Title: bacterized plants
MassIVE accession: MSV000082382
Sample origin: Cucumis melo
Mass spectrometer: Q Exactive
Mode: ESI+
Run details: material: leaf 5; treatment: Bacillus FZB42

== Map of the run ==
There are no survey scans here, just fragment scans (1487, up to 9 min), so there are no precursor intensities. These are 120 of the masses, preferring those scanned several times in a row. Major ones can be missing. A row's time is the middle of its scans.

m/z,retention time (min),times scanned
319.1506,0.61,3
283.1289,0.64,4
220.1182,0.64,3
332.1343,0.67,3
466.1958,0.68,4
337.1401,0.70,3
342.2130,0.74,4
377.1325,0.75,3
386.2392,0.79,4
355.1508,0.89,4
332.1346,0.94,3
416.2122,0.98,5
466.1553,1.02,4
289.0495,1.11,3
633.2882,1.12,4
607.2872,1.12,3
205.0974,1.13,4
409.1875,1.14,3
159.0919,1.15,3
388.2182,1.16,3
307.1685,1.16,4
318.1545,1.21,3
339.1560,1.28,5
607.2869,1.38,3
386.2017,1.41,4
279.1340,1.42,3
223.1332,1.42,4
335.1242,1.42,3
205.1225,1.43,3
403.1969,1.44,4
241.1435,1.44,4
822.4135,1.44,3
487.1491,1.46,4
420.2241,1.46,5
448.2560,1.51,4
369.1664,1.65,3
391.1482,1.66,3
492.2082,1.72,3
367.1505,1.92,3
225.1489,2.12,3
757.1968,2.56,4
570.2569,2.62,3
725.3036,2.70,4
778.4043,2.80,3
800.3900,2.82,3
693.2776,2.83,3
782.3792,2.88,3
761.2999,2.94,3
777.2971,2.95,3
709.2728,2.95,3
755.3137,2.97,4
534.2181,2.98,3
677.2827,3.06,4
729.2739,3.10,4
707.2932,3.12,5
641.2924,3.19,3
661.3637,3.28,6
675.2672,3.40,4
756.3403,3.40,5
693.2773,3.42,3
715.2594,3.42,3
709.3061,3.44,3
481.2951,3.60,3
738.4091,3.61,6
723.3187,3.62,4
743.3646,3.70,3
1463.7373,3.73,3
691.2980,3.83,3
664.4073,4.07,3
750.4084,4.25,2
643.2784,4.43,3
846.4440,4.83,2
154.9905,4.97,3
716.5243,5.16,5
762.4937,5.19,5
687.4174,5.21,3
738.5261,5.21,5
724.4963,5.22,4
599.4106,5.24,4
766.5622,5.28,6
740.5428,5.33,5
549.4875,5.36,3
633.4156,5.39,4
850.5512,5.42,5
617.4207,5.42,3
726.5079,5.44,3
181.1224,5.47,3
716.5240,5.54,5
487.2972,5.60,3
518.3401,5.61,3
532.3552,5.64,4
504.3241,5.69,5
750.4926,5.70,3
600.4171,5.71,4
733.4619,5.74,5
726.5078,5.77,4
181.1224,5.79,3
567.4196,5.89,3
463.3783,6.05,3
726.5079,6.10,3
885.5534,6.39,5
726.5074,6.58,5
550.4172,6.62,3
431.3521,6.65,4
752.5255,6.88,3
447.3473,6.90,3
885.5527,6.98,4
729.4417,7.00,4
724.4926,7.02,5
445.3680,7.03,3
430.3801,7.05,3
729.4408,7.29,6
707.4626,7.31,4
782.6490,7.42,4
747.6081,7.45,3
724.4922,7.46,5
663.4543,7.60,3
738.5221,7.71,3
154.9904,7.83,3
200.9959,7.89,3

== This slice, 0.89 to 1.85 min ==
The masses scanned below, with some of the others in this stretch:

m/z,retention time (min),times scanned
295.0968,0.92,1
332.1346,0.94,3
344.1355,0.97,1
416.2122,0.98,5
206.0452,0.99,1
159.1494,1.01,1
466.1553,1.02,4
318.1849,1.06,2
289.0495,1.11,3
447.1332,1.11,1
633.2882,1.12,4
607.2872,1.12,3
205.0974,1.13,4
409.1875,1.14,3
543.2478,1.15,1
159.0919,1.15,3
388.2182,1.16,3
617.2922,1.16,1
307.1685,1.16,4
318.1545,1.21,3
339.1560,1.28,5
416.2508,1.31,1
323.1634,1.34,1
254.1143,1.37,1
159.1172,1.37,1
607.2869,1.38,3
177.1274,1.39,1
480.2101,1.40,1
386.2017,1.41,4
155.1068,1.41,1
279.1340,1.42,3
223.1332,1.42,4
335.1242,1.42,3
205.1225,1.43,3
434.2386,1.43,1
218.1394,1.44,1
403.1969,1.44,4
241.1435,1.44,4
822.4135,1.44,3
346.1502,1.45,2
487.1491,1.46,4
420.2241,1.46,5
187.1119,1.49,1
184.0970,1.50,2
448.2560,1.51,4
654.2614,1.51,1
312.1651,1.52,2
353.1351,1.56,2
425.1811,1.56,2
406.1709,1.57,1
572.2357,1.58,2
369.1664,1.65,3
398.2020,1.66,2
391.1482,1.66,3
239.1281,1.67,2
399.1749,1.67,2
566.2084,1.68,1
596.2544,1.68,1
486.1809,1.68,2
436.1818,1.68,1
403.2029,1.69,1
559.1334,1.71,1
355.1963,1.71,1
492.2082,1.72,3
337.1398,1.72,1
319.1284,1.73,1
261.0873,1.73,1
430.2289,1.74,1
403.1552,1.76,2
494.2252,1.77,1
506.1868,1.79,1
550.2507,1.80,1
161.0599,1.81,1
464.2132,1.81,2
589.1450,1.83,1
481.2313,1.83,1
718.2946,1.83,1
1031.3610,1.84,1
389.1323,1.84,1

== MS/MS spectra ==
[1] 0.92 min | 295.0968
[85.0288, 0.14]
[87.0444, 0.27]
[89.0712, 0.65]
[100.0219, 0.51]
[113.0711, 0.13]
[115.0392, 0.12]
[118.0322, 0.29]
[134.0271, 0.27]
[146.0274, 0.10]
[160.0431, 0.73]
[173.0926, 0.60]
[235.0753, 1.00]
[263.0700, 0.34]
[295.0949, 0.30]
Candidate ion formulas, none certain: C10H19N2O6S+ 0.12. Neutral losses: CH4O to 263.0700, C2H4O2 to 235.0753. Low-mass fragments fit 173.0926 C7H13N2O3+, 115.0392 C5H7O3+, 113.0711 C5H9N2O+, 89.0712 C3H9N2O+, 87.0444 C4H7O2+, 85.0288 C4H5O2+.

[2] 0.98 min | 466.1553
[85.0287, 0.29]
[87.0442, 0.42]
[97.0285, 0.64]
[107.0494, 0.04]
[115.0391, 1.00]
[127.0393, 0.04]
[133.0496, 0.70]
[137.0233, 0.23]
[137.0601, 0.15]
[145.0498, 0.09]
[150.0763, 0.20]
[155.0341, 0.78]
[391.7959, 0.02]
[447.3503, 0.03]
Composition C18H28NO13+; not identified further.
Peak formulas, by exact mass:
- 85.0287: C4H5O2+
- 87.0442: C4H7O2+
- 97.0285: C5H5O2+
- 107.0494: C7H7O+
- 115.0391: C5H7O3+
- 127.0393: C6H7O3+
- 133.0496: C5H9O4+
- 137.0233: C7H5O3+
- 137.0601: C8H9O2+
- 145.0498: C6H9O4+
- 150.0763: C5H12NO4+
- 155.0341: C7H7O4+

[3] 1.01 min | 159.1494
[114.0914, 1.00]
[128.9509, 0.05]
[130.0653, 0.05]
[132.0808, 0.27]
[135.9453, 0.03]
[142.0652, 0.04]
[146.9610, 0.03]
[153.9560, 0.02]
C8H19N2O+; most likely C8H18N2O as [M+H]+. No structure assigned.
Peak formulas, by exact mass:
- 114.0914: C6H12NO+

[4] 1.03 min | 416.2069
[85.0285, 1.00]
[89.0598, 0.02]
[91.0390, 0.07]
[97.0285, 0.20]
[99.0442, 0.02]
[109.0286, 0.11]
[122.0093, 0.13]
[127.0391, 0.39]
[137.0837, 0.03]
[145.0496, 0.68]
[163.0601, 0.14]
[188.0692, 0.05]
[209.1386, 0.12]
Candidate ion formulas, none certain: C23H30NO6+ 0.85. If C23H30NO6+: assigned product ions: 209.1386 C9H21O5+, 163.0601 C6H11O5+, 145.0496 C6H9O4+, 127.0391 C6H7O3+, 122.0093 C2H4NO5+, 109.0286 C6H5O2+, 97.0285 C5H5O2+, 91.0390 C3H7O3+, 85.0285 C4H5O2+.

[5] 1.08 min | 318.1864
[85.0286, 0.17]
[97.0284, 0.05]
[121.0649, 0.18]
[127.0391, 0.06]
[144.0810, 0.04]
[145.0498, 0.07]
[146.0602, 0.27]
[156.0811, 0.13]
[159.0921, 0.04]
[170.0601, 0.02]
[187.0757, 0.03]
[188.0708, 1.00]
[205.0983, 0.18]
Low-mass fragments fit 156.0811 C11H10N+, 127.0391 C6H7O3+, 121.0649 C8H9O+, 97.0284 C5H5O2+, 85.0286 C4H5O2+.

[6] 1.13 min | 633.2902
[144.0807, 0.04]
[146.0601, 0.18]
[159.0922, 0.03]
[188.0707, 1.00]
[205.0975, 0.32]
Candidate ion formulas, none certain: C32H42N4NaO8+ 0.14.

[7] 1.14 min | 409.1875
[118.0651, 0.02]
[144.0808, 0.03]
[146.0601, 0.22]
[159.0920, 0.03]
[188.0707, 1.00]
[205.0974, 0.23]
Composition C22H25N4O4+; not identified further. Class: Indoles and derivatives.
Peak formulas, by exact mass:
- 146.0601: C9H8NO+
- 188.0707: C11H10NO2+
- 205.0974: C11H13N2O2+

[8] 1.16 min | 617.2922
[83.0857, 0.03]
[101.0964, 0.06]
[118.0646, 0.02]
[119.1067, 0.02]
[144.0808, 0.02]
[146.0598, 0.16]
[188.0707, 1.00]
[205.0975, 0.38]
Candidate ion formulas, none certain: C28H45N2O13+ 0.39. Low-mass fragments fit 101.0964 C6H13O+.

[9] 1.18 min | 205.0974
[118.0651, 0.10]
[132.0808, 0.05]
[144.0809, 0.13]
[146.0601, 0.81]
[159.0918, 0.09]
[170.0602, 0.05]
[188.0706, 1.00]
Level 2: Tryptophan | C11H12N2O2 | [M+H]+ | NC(Cc1c[nH]c2ccccc12)C(=O)O The spectrum does not separate it from O=C(O)CNCc1c[nH]c2ccccc12. (Organoheterocyclic compounds / Indoles and derivatives).
Peak formulas, by exact mass:
- 118.0651: C8H8N+
- 132.0808: C9H10N+
- 144.0809: C10H10N+
- 146.0601: C9H8NO+
- 159.0918: C10H11N2+
- 170.0602: C11H8NO+
- 188.0706: C11H10NO2+

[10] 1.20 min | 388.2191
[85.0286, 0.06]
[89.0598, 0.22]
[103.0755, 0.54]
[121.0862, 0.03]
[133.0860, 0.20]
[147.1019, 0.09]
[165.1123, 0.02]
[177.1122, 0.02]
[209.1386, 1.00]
C15H34NO10+; most likely C15H30O10 as [M+NH4]+. No structure assigned. Class: Organooxygen compounds.
Candidates for C15H30O10 [M+NH4]+, with the chance of each:
- 0.22 COCCOCCOCCOCCOC1OC(CO)C(O)C(O)C1O (in silico)
- 0.78 none of these
Peak formulas, by exact mass:
- 85.0286: C4H5O2+
- 89.0598: C4H9O2+
- 103.0755: C5H11O2+
- 133.0860: C6H13O3+
- 147.1019: C7H15O3+
- 209.1386: C9H21O5+

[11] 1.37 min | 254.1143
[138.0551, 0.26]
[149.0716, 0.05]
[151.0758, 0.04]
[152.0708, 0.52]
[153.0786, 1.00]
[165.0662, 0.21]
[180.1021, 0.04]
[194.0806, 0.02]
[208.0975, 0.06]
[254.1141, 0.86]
Composition C11H16N3O4+; not identified further. Class: Pyridines and derivatives.
Peak formulas, by exact mass:
- 138.0551: C7H8NO2+
- 149.0716: C8H9N2O+
- 152.0708: C8H10NO2+
- 153.0786: C8H11NO2+•
- 165.0662: C8H9N2O2+
- 180.1021: C10H14NO2+
- 254.1141: precursor

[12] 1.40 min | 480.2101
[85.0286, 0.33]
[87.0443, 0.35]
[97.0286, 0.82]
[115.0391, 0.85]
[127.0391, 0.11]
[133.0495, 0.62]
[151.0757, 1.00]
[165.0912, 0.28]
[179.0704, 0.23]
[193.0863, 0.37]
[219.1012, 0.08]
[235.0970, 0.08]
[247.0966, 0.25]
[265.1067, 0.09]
Tentatively COc1cc(CCOC2OC(COC3OCC(O)(CO)C3O)C(O)C(O)C2O)ccc1O or a related isomer (C20H30O12, [M+NH4]+).
Candidates for C20H30O12 [M+NH4]+, with the chance of each:
- 0.14 COc1cc(CCOC2OC(COC3OCC(O)(CO)C3O)C(O)C(O)C2O)ccc1O
- 0.05 COc1cc(CCO)ccc1OC1OC(COC2OCC(O)(CO)C2O)C(O)C(O)C1O
- 0.81 none of these
Peak formulas, by exact mass:
- 85.0286: C4H5O2+
- 87.0443: C4H7O2+
- 97.0286: C5H5O2+
- 115.0391: C5H7O3+
- 127.0391: C6H7O3+
- 133.0495: C5H9O4+
- 151.0757: C9H11O2+
- 165.0912: C10H13O2+
- 179.0704: C10H11O3+
- 193.0863: C11H13O3+
- 219.1012: C13H15O3+
- 235.0970: C13H15O4+
- 247.0966: C14H15O4+

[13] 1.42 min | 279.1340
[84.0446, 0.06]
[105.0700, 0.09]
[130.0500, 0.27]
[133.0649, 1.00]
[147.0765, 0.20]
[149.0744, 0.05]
C14H19N2O4+; most likely C14H18N2O4 as [M+H]+. No structure assigned. Class: Carboxylic acids and derivatives.
Candidates for C14H18N2O4 [M+H]+, with the chance of each:
- 0.08 NC(=O)CCC(NCC=Cc1ccc(O)cc1)C(=O)O (in silico)
- 0.05 NC(CCC(=O)NC1CCOc2ccccc21)C(=O)O (in silico)
- 0.87 none of these
Peak formulas, by exact mass:
- 84.0446: C4H6NO+
- 105.0700: C8H9+
- 130.0500: C5H8NO3+
- 133.0649: C9H9O+
- 147.0765: C5H11N2O3+

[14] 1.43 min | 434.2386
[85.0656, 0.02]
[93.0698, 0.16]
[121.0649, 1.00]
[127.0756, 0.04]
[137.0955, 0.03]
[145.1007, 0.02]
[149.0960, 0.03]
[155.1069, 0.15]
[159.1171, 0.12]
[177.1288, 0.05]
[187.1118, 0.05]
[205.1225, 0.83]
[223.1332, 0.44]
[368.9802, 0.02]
Formula only (level 4): C20H32O9, [M+NH4]+.
Peak formulas, by exact mass:
- 93.0698: C7H9+
- 121.0649: C8H9O+
- 127.0756: C7H11O2+
- 155.1069: C9H15O2+
- 159.1171: C12H15+
- 187.1118: C13H15O+
- 205.1225: C13H17O2+
- 223.1332: C13H19O3+

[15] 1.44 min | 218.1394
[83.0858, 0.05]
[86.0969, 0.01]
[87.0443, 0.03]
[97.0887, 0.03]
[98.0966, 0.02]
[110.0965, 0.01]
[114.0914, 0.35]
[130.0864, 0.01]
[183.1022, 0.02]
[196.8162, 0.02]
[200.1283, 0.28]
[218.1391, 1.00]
Composition C10H20NO4+; not identified further.
Peak formulas, by exact mass:
- 83.0858: C6H11+
- 87.0443: C4H7O2+
- 98.0966: C6H12N+
- 110.0965: C7H12N+
- 114.0914: C6H12NO+
- 183.1022: C10H15O3+
- 200.1283: C10H18NO3+
- 218.1391: precursor

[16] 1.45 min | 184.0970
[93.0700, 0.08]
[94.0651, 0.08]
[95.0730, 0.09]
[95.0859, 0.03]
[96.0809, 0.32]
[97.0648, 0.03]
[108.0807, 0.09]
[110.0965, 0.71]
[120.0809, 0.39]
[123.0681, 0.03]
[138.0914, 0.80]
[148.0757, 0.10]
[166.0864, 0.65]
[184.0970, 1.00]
C9H14NO3+; most likely C9H13NO3 as [M+H]+. No structure assigned.
Candidates for C9H13NO3 [M+H]+, with the chance of each:
- 0.44 2-(2,5-dimethylpyrrol-1-yl)-3-hydroxypropanoic acid, Cc1ccc(C)n1C(CO)C(=O)O
- 0.20 3-(2,4-dimethyl-1H-pyrrol-3-yl)-2-hydroxypropanoic acid, Cc1c[nH]c(C)c1CC(O)C(=O)O
- 0.36 none of these
Peak formulas, by exact mass:
- 93.0700: C7H9+
- 94.0651: C6H8N+
- 96.0809: C6H10N+
- 108.0807: C7H10N+
- 110.0965: C7H12N+
- 120.0809: C8H10N+
- 138.0914: C8H12NO+
- 148.0757: C9H10NO+
- 166.0864: C9H12NO2+
- 184.0970: precursor

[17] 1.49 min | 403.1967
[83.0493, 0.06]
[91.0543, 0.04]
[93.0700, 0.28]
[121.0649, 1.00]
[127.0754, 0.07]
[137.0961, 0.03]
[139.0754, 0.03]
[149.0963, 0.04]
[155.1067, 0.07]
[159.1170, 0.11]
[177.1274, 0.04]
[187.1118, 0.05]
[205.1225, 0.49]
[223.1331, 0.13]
C19H31O9+; most likely C19H30O9 as [M+H]+. No structure assigned.
Peak formulas, by exact mass:
- 83.0493: C5H7O+
- 93.0700: C7H9+
- 121.0649: C8H9O+
- 127.0754: C7H11O2+
- 149.0963: C10H13O+
- 155.1067: C9H15O2+
- 159.1170: C12H15+
- 187.1118: C13H15O+
- 205.1225: C13H17O2+
- 223.1331: C13H19O3+

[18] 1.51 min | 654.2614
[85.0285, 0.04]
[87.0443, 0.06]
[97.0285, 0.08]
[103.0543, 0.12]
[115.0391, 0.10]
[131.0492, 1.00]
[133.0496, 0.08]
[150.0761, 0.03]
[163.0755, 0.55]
C27H44NO17+; most likely C27H40O17 as [M+NH4]+. No structure assigned. Class: Fatty Acyls.
Candidates for C27H40O17 [M+NH4]+, with the chance of each:
- 0.05 COc1cc(C=CCOC2OC(COC3OCC(O)(CO)C3O)C(O)C(O)C2O)ccc1OC1OC(CO)C(O)C(O)C1O (in silico)
- 0.04 COc1cc(C=CCOC2OC(CO)C(O)C(O)C2O)ccc1OC1OC(CO)C(O)C(OC2OCC(O)(CO)C2O)C1O (in silico)
- 0.03 COc1cc(C=CCOC2OC(CO)C(O)C(O)C2O)ccc1OC1OC(COC2OCC(O)(CO)C2O)C(O)C(O)C1O (in silico)
- 0.03 COc1cc(C=CCOC2OC(CO)C(O)C(O)C2O)ccc1OC1OC(CO)C(O)C(O)C1OC1OCC(O)(CO)C1O (in silico)
- 0.85 none of these
Peak formulas, by exact mass:
- 85.0285: C4H5O2+
- 87.0443: C4H7O2+
- 97.0285: C5H5O2+
- 103.0543: C8H7+
- 115.0391: C5H7O3+
- 131.0492: C9H7O+
- 133.0496: C5H9O4+
- 163.0755: C10H11O2+

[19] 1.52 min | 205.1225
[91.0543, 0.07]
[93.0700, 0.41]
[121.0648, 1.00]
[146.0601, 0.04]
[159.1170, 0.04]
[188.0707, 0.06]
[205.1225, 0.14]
Composition C13H17O2+; not identified further.
Peak formulas, by exact mass:
- 91.0543: C7H7+
- 93.0700: C7H9+
- 121.0648: C8H9O+
- 159.1170: C12H15+
- 205.1225: precursor

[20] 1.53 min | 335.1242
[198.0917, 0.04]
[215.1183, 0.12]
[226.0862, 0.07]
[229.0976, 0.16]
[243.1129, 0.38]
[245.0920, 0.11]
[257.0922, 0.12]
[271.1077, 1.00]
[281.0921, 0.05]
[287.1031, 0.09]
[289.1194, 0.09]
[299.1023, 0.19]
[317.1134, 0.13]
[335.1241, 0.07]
Composition C16H19N2O6+; not identified further.
Peak formulas, by exact mass:
- 198.0917: C13H12NO+
- 215.1183: C13H15N2O+
- 226.0862: C14H12NO2+
- 229.0976: C13H13N2O2+
- 243.1129: C14H15N2O2+
- 245.0920: C13H13N2O3+
- 257.0922: C14H13N2O3+
- 271.1077: C15H15N2O3+
- 281.0921: C16H13N2O3+
- 287.1031: C15H15N2O4+
- 289.1194: C15H17N2O4+
- 299.1023: C16H15N2O4+
- 317.1134: C16H17N2O5+
- 335.1241: precursor

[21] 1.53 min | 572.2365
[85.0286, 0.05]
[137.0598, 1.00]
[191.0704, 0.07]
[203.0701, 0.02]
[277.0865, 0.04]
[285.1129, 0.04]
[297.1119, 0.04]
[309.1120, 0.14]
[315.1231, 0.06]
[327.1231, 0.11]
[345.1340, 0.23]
C26H38NO13+; most likely C26H34O13 as [M+NH4]+. No structure assigned.
Candidates for C26H34O13 [M+NH4]+, with the chance of each:
- 0.06 COc1cc(C2OCC(O)(Cc3ccc(OC4OC(CO)C(O)C(O)C4O)c(OC)c3)C2(O)CO)ccc1O
- 0.04 COc1cc(CC2(O)COC(c3ccc(OC4OC(CO)C(O)C(O)C4O)c(OC)c3)C2(O)CO)ccc1O
- 0.90 none of these
Peak formulas, by exact mass:
- 85.0286: C4H5O2+
- 137.0598: C8H9O2+
- 191.0704: C11H11O3+
- 277.0865: C18H13O3+
- 285.1129: C17H17O4+
- 297.1119: C18H17O4+
- 309.1120: C19H17O4+
- 315.1231: C18H19O5+
- 345.1340: C19H21O6+

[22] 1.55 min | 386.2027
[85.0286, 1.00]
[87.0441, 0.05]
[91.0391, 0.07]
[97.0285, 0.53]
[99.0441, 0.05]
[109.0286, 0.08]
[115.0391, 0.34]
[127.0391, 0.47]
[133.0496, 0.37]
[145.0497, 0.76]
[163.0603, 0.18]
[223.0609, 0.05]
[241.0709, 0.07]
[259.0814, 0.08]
C15H32NO10+; most likely C15H28O10 as [M+NH4]+. No structure assigned.
Candidates for C15H28O10 [M+NH4]+, with the chance of each:
- 0.07 CCCCOC1OC(COC2OCC(O)C(O)C2O)C(O)C(O)C1O (in silico)
- 0.05 CCC(C)OC1OC(COC2OCC(O)C(O)C2O)C(O)C(O)C1O (in silico)
- 0.04 CC(C)COC1OC(COC2OCC(O)C(O)C2O)C(O)C(O)C1O (in silico)
- 0.84 none of these
Peak formulas, by exact mass:
- 85.0286: C4H5O2+
- 87.0441: C4H7O2+
- 91.0391: C3H7O3+
- 97.0285: C5H5O2+
- 99.0441: C5H7O2+
- 109.0286: C6H5O2+
- 115.0391: C5H7O3+
- 127.0391: C6H7O3+
- 133.0496: C5H9O4+
- 145.0497: C6H9O4+
- 163.0603: C6H11O5+

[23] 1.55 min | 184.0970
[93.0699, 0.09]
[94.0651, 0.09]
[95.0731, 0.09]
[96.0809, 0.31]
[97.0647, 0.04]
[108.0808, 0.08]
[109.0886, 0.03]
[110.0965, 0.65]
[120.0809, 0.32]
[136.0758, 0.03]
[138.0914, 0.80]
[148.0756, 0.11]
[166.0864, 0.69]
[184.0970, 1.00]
C9H14NO3+; most likely C9H13NO3 as [M+H]+. No structure assigned.
Candidates for C9H13NO3 [M+H]+, with the chance of each:
- 0.44 2-(2,5-dimethylpyrrol-1-yl)-3-hydroxypropanoic acid, Cc1ccc(C)n1C(CO)C(=O)O
- 0.20 3-(2,4-dimethyl-1H-pyrrol-3-yl)-2-hydroxypropanoic acid, Cc1c[nH]c(C)c1CC(O)C(=O)O
- 0.36 none of these
Peak formulas, by exact mass:
- 93.0699: C7H9+
- 94.0651: C6H8N+
- 96.0809: C6H10N+
- 97.0647: C6H9O+
- 108.0808: C7H10N+
- 110.0965: C7H12N+
- 120.0809: C8H10N+
- 138.0914: C8H12NO+
- 148.0756: C9H10NO+
- 166.0864: C9H12NO2+
- 184.0970: precursor

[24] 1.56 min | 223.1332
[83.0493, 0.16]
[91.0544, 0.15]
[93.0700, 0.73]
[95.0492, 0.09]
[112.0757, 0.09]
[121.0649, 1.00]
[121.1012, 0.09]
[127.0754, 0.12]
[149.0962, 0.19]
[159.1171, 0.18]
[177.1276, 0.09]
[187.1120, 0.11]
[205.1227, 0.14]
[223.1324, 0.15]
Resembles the [M+H-H2O]+ spectrum of a known compound (CC(=O)CCCCC(=O)CCCCC(=O)O, m/z 211.1329); the precursor differs by +C. That gives C13H19O3+. Treat the relationship as a lead only.
Peak formulas, by exact mass:
- 83.0493: C5H7O+
- 91.0544: C7H7+
- 93.0700: C7H9+
- 95.0492: C6H7O+
- 121.0649: C8H9O+
- 121.1012: C9H13+
- 127.0754: C7H11O2+
- 159.1171: C12H15+
- 177.1276: C12H17O+
- 187.1120: C13H15O+
- 205.1227: C13H17O2+
- 223.1324: precursor

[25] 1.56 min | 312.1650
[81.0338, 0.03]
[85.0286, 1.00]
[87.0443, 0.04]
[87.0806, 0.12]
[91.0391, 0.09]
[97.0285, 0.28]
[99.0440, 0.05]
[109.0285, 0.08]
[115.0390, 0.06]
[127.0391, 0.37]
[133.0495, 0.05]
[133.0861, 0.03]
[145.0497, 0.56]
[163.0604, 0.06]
C12H26NO8+; most likely C12H22O8 as [M+NH4]+. No structure assigned.
Peak formulas, by exact mass:
- 85.0286: C4H5O2+
- 87.0443: C4H7O2+
- 87.0806: C5H11O+
- 91.0391: C3H7O3+
- 97.0285: C5H5O2+
- 99.0440: C5H7O2+
- 109.0285: C6H5O2+
- 115.0390: C5H7O3+
- 127.0391: C6H7O3+
- 133.0495: C5H9O4+
- 145.0497: C6H9O4+
- 163.0604: C6H11O5+

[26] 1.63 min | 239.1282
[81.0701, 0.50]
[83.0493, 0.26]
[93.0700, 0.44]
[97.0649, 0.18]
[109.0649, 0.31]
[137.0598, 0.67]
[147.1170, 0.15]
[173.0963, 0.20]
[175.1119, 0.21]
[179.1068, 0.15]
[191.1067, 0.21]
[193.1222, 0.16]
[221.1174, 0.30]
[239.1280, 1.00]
C13H19O4+; most likely C13H18O4 as [M+H]+. No structure assigned.
Peak formulas, by exact mass:
- 81.0701: C6H9+
- 83.0493: C5H7O+
- 93.0700: C7H9+
- 97.0649: C6H9O+
- 109.0649: C7H9O+
- 137.0598: C8H9O2+
- 147.1170: C11H15+
- 173.0963: C12H13O+
- 175.1119: C12H15O+
- 179.1068: C11H15O2+
- 191.1067: C12H15O2+
- 193.1222: C12H17O2+
- 221.1174: C13H17O3+
- 239.1280: precursor

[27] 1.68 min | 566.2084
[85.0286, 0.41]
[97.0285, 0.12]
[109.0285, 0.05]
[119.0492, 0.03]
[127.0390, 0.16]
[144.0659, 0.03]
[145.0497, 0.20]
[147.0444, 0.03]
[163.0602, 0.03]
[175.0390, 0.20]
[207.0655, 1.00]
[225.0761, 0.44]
C23H36NO15+; most likely C23H32O15 as [M+NH4]+. No structure assigned. Class: Organooxygen compounds.
Candidates for C23H32O15 [M+NH4]+, with the chance of each:
- 0.15 COc1cc(C=CC(=O)O)cc(OC)c1OC1OC(COC2OC(CO)C(O)C(O)C2O)C(O)C(O)C1O (in silico)
- 0.03 COc1cc(C=CC(=O)O)cc(OC)c1OC1OC(CO)C(O)C(O)C1OC1OC(CO)C(O)C(O)C1O (in silico)
- 0.82 none of these
Peak formulas, by exact mass:
- 85.0286: C4H5O2+
- 97.0285: C5H5O2+
- 109.0285: C6H5O2+
- 127.0390: C6H7O3+
- 145.0497: C6H9O4+
- 175.0390: C10H7O3+
- 207.0655: C11H11O4+
- 225.0761: C11H13O5+

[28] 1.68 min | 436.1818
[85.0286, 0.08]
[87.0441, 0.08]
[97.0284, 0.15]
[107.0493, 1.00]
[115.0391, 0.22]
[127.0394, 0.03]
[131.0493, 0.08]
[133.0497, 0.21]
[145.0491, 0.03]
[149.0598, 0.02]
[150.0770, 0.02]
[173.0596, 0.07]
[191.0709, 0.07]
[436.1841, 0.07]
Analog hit: a known compound | CC(CCc1ccc(O)cc1)OC1OC(COC2OCC(O)(CO)C2O)C(O)C(O)C1O | [M+NH4]+ | delta -42.0470 | -C3H6. So [M+NH4]+ of C18H26O11. Treat the relationship as a lead only.
Peak formulas, by exact mass:
- 85.0286: C4H5O2+
- 87.0441: C4H7O2+
- 97.0284: C5H5O2+
- 107.0493: C7H7O+
- 115.0391: C5H7O3+
- 127.0394: C6H7O3+
- 131.0493: C9H7O+
- 133.0497: C5H9O4+
- 145.0491: C6H9O4+
- 149.0598: C9H9O2+
- 150.0770: C5H12NO4+
- 173.0596: C11H9O2+
- 191.0709: C11H11O3+
- 436.1841: precursor

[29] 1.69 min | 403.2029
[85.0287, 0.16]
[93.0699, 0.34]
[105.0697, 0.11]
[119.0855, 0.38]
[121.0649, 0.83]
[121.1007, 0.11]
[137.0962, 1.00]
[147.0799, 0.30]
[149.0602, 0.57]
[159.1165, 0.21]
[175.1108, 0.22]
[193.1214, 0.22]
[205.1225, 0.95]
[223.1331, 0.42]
Low-mass fragments fit 159.1165 C12H15+, 137.0962 C9H13O+, 121.1007 C9H13+, 121.0649 C8H9O+, 119.0855 C9H11+, 105.0697 C8H9+, 93.0699 C7H9+, 85.0287 C4H5O2+.

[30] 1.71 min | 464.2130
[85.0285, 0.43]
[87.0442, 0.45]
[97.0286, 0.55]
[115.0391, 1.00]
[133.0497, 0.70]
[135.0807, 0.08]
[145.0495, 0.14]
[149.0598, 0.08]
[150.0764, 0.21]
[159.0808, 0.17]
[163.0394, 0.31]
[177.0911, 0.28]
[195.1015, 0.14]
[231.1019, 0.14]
Composition C20H34NO11+; not identified further.
Peak formulas, by exact mass:
- 85.0285: C4H5O2+
- 87.0442: C4H7O2+
- 97.0286: C5H5O2+
- 115.0391: C5H7O3+
- 133.0497: C5H9O4+
- 135.0807: C9H11O+
- 145.0495: C6H9O4+
- 149.0598: C9H9O2+
- 150.0764: C5H12NO4+
- 159.0808: C11H11O+
- 163.0394: C9H7O3+
- 177.0911: C11H13O2+
- 195.1015: C11H15O3+
- 231.1019: C14H15O3+

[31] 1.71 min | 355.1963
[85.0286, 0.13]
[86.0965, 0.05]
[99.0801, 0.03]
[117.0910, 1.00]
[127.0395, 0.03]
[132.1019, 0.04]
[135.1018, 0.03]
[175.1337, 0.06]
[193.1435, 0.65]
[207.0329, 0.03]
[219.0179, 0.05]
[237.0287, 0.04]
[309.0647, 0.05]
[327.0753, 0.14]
C15H31O9+; most likely C15H30O9 as [M+H]+. No structure assigned.
Peak formulas, by exact mass:
- 85.0286: C4H5O2+
- 117.0910: C6H13O2+
- 175.1337: C9H19O3+
- 193.1435: C9H21O4+

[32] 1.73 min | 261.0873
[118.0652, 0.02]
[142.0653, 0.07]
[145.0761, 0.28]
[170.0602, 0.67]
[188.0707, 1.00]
Likely O=C(O)C1Cc2c([nH]c3ccccc23)C(C(=O)O)N1 (C13H12N2O4, [M+H]+).
Candidates for C13H12N2O4 [M+H]+, with the chance of each:
- 0.73 O=C(O)C1Cc2c([nH]c3ccccc23)C(C(=O)O)N1
- 0.27 none of these
Peak formulas, by exact mass:
- 142.0653: C10H8N+
- 145.0761: C9H9N2+
- 170.0602: C11H8NO+
- 188.0707: C11H10NO2+

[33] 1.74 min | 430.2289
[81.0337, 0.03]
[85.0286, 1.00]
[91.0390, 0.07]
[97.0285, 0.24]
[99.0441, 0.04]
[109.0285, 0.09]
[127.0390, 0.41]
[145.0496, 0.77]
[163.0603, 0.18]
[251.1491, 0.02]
C17H36NO11+; most likely C17H32O11 as [M+NH4]+. No structure assigned. Class: Fatty Acyls.
Candidates for C17H32O11 [M+NH4]+, with the chance of each:
- 0.07 CCCCCOC1OC(CO)C(OC2OC(CO)C(O)C(O)C2O)C(O)C1O
- 0.04 CCCC(C)OC1OC(COC2OC(CO)C(O)C(O)C2O)C(O)C(O)C1O
- 0.03 Isopentyl gentiobioside, CC(C)CCOC1OC(COC2OC(CO)C(O)C(O)C2O)C(O)C(O)C1O
- 0.86 none of these
Peak formulas, by exact mass:
- 85.0286: C4H5O2+
- 91.0390: C3H7O3+
- 97.0285: C5H5O2+
- 99.0441: C5H7O2+
- 109.0285: C6H5O2+
- 127.0390: C6H7O3+
- 145.0496: C6H9O4+
- 163.0603: C6H11O5+

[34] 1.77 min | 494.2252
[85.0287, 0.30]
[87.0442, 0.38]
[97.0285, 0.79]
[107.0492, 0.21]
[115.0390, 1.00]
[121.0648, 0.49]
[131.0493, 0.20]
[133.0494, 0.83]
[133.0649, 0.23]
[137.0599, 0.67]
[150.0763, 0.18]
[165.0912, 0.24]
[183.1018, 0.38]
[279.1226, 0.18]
Low-mass fragments fit 165.0912 C10H13O2+, 150.0763 C5H12NO4+, 137.0599 C8H9O2+, 121.0648 C8H9O+, 115.0390 C5H7O3+, 107.0492 C7H7O+, 97.0285 C5H5O2+, 87.0442 C4H7O2+, 85.0287 C4H5O2+.

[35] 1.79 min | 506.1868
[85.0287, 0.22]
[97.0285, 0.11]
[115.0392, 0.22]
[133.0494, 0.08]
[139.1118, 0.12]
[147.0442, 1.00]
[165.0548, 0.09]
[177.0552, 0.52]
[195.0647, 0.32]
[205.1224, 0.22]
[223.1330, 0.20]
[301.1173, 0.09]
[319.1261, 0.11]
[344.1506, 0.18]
C21H32NO13+; most likely C21H28O13 as [M+NH4]+. No structure assigned.
Peak formulas, by exact mass:
- 85.0287: C4H5O2+
- 97.0285: C5H5O2+
- 115.0392: C5H7O3+
- 133.0494: C5H9O4+
- 139.1118: C9H15O+
- 147.0442: C9H7O2+
- 165.0548: C9H9O3+
- 177.0552: C10H9O3+
- 195.0647: C10H11O4+
- 205.1224: C13H17O2+
- 223.1330: C13H19O3+
- 319.1261: C13H21NO8+•
- 344.1506: C19H22NO5+

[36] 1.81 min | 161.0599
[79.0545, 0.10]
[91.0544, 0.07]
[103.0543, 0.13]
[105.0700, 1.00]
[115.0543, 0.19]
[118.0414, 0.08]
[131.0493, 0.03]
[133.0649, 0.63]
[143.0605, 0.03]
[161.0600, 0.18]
Composition C10H9O2+; not identified further.
Peak formulas, by exact mass:
- 79.0545: C6H7+
- 91.0544: C7H7+
- 103.0543: C8H7+
- 105.0700: C8H9+
- 115.0543: C9H7+
- 133.0649: C9H9O+
- 161.0600: precursor

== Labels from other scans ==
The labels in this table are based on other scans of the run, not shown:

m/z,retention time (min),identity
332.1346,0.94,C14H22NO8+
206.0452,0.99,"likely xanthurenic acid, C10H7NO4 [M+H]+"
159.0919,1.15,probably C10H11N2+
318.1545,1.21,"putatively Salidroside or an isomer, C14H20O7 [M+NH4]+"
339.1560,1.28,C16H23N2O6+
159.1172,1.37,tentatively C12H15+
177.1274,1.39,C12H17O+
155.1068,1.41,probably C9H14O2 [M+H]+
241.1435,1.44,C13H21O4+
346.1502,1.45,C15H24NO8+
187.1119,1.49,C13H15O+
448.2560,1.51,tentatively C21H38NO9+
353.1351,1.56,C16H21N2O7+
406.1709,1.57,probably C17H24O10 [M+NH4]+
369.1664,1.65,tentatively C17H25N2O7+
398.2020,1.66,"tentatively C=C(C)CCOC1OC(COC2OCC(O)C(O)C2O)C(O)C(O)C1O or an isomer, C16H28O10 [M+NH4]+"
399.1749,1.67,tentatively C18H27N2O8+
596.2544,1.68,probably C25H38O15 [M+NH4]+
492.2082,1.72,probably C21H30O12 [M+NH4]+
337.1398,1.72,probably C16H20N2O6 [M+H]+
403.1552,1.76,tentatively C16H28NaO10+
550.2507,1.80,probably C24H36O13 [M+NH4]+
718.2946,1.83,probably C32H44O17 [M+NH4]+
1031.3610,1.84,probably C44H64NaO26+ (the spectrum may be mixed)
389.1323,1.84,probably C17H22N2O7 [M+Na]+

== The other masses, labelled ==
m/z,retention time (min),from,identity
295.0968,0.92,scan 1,unknown
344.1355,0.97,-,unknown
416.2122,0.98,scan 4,unknown
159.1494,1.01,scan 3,probably C8H18N2O [M+H]+
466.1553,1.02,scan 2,C18H28NO13+
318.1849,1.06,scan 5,unknown
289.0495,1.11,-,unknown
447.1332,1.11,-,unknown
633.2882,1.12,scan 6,unknown
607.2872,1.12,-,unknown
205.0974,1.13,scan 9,"putatively Tryptophan or an isomer, C11H12N2O2 [M+H]+"
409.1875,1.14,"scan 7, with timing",probably [2M+H]+ of the molecule that gives 205.0974 (putatively Tryptophan or an isomer)
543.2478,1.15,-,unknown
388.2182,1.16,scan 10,probably C15H30O10 [M+NH4]+
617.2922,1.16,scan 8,unknown
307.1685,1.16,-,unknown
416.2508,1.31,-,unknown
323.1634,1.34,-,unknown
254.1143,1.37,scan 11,C11H16N3O4+
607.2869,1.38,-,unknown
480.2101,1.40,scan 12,"tentatively COc1cc(CCOC2OC(COC3OCC(O)(CO)C3O)C(O)C(O)C2O)ccc1O or an isomer, C20H30O12 [M+NH4]+"
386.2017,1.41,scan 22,probably C15H28O10 [M+NH4]+
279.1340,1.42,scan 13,probably C14H18N2O4 [M+H]+
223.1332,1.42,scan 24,C13H19O3+
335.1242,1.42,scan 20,C16H19N2O6+
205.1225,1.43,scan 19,C13H17O2+
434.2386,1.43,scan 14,probably C20H32O9 [M+NH4]+
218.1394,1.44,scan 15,C10H20NO4+
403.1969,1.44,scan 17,probably C19H30O9 [M+H]+
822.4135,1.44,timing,probably [2M+NH4]+ of the molecule that gives 403.1969 (C19H30O9)
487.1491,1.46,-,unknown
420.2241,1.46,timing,probably [M+NH4]+ of the molecule that gives 403.1969 (C19H30O9)
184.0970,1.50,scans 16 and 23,probably C9H13NO3 [M+H]+
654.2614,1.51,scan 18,probably C27H40O17 [M+NH4]+
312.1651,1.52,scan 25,probably C12H22O8 [M+NH4]+
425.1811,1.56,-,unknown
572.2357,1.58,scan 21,probably C26H34O13 [M+NH4]+
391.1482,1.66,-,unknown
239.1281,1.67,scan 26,probably C13H18O4 [M+H]+
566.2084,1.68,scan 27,probably C23H32O15 [M+NH4]+
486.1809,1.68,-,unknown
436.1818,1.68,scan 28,probably C18H26O11 [M+NH4]+
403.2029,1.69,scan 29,unknown
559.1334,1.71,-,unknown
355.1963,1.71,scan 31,probably C15H30O9 [M+H]+
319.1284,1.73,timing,probably [M+H-H2O]+ of the molecule that gives 337.1398 (C16H20N2O6)
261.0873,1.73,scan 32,"likely O=C(O)C1Cc2c([nH]c3ccccc23)C(C(=O)O)N1, C13H12N2O4 [M+H]+"
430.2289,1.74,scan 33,probably C17H32O11 [M+NH4]+
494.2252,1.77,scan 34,unknown
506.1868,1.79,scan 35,probably C21H28O13 [M+NH4]+
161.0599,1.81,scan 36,C10H9O2+
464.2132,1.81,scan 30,C20H34NO11+
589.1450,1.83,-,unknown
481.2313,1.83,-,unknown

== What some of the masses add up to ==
- At 1.13 min, 2 masses probably come from one molecule, putatively Tryptophan or an isomer (C11H12N2O2): 205.0974 [M+H]+ and 409.1875 [2M+H]+.
- At 1.44 min, 3 masses probably come from one molecule, C19H30O9: 403.1969 [M+H]+, 420.2241 [M+NH4]+ and 822.4135 [2M+NH4]+.
- At 1.72 min, 2 masses probably come from one molecule, C16H20N2O6: 337.1398 [M+H]+ and 319.1284 [M+H-H2O]+.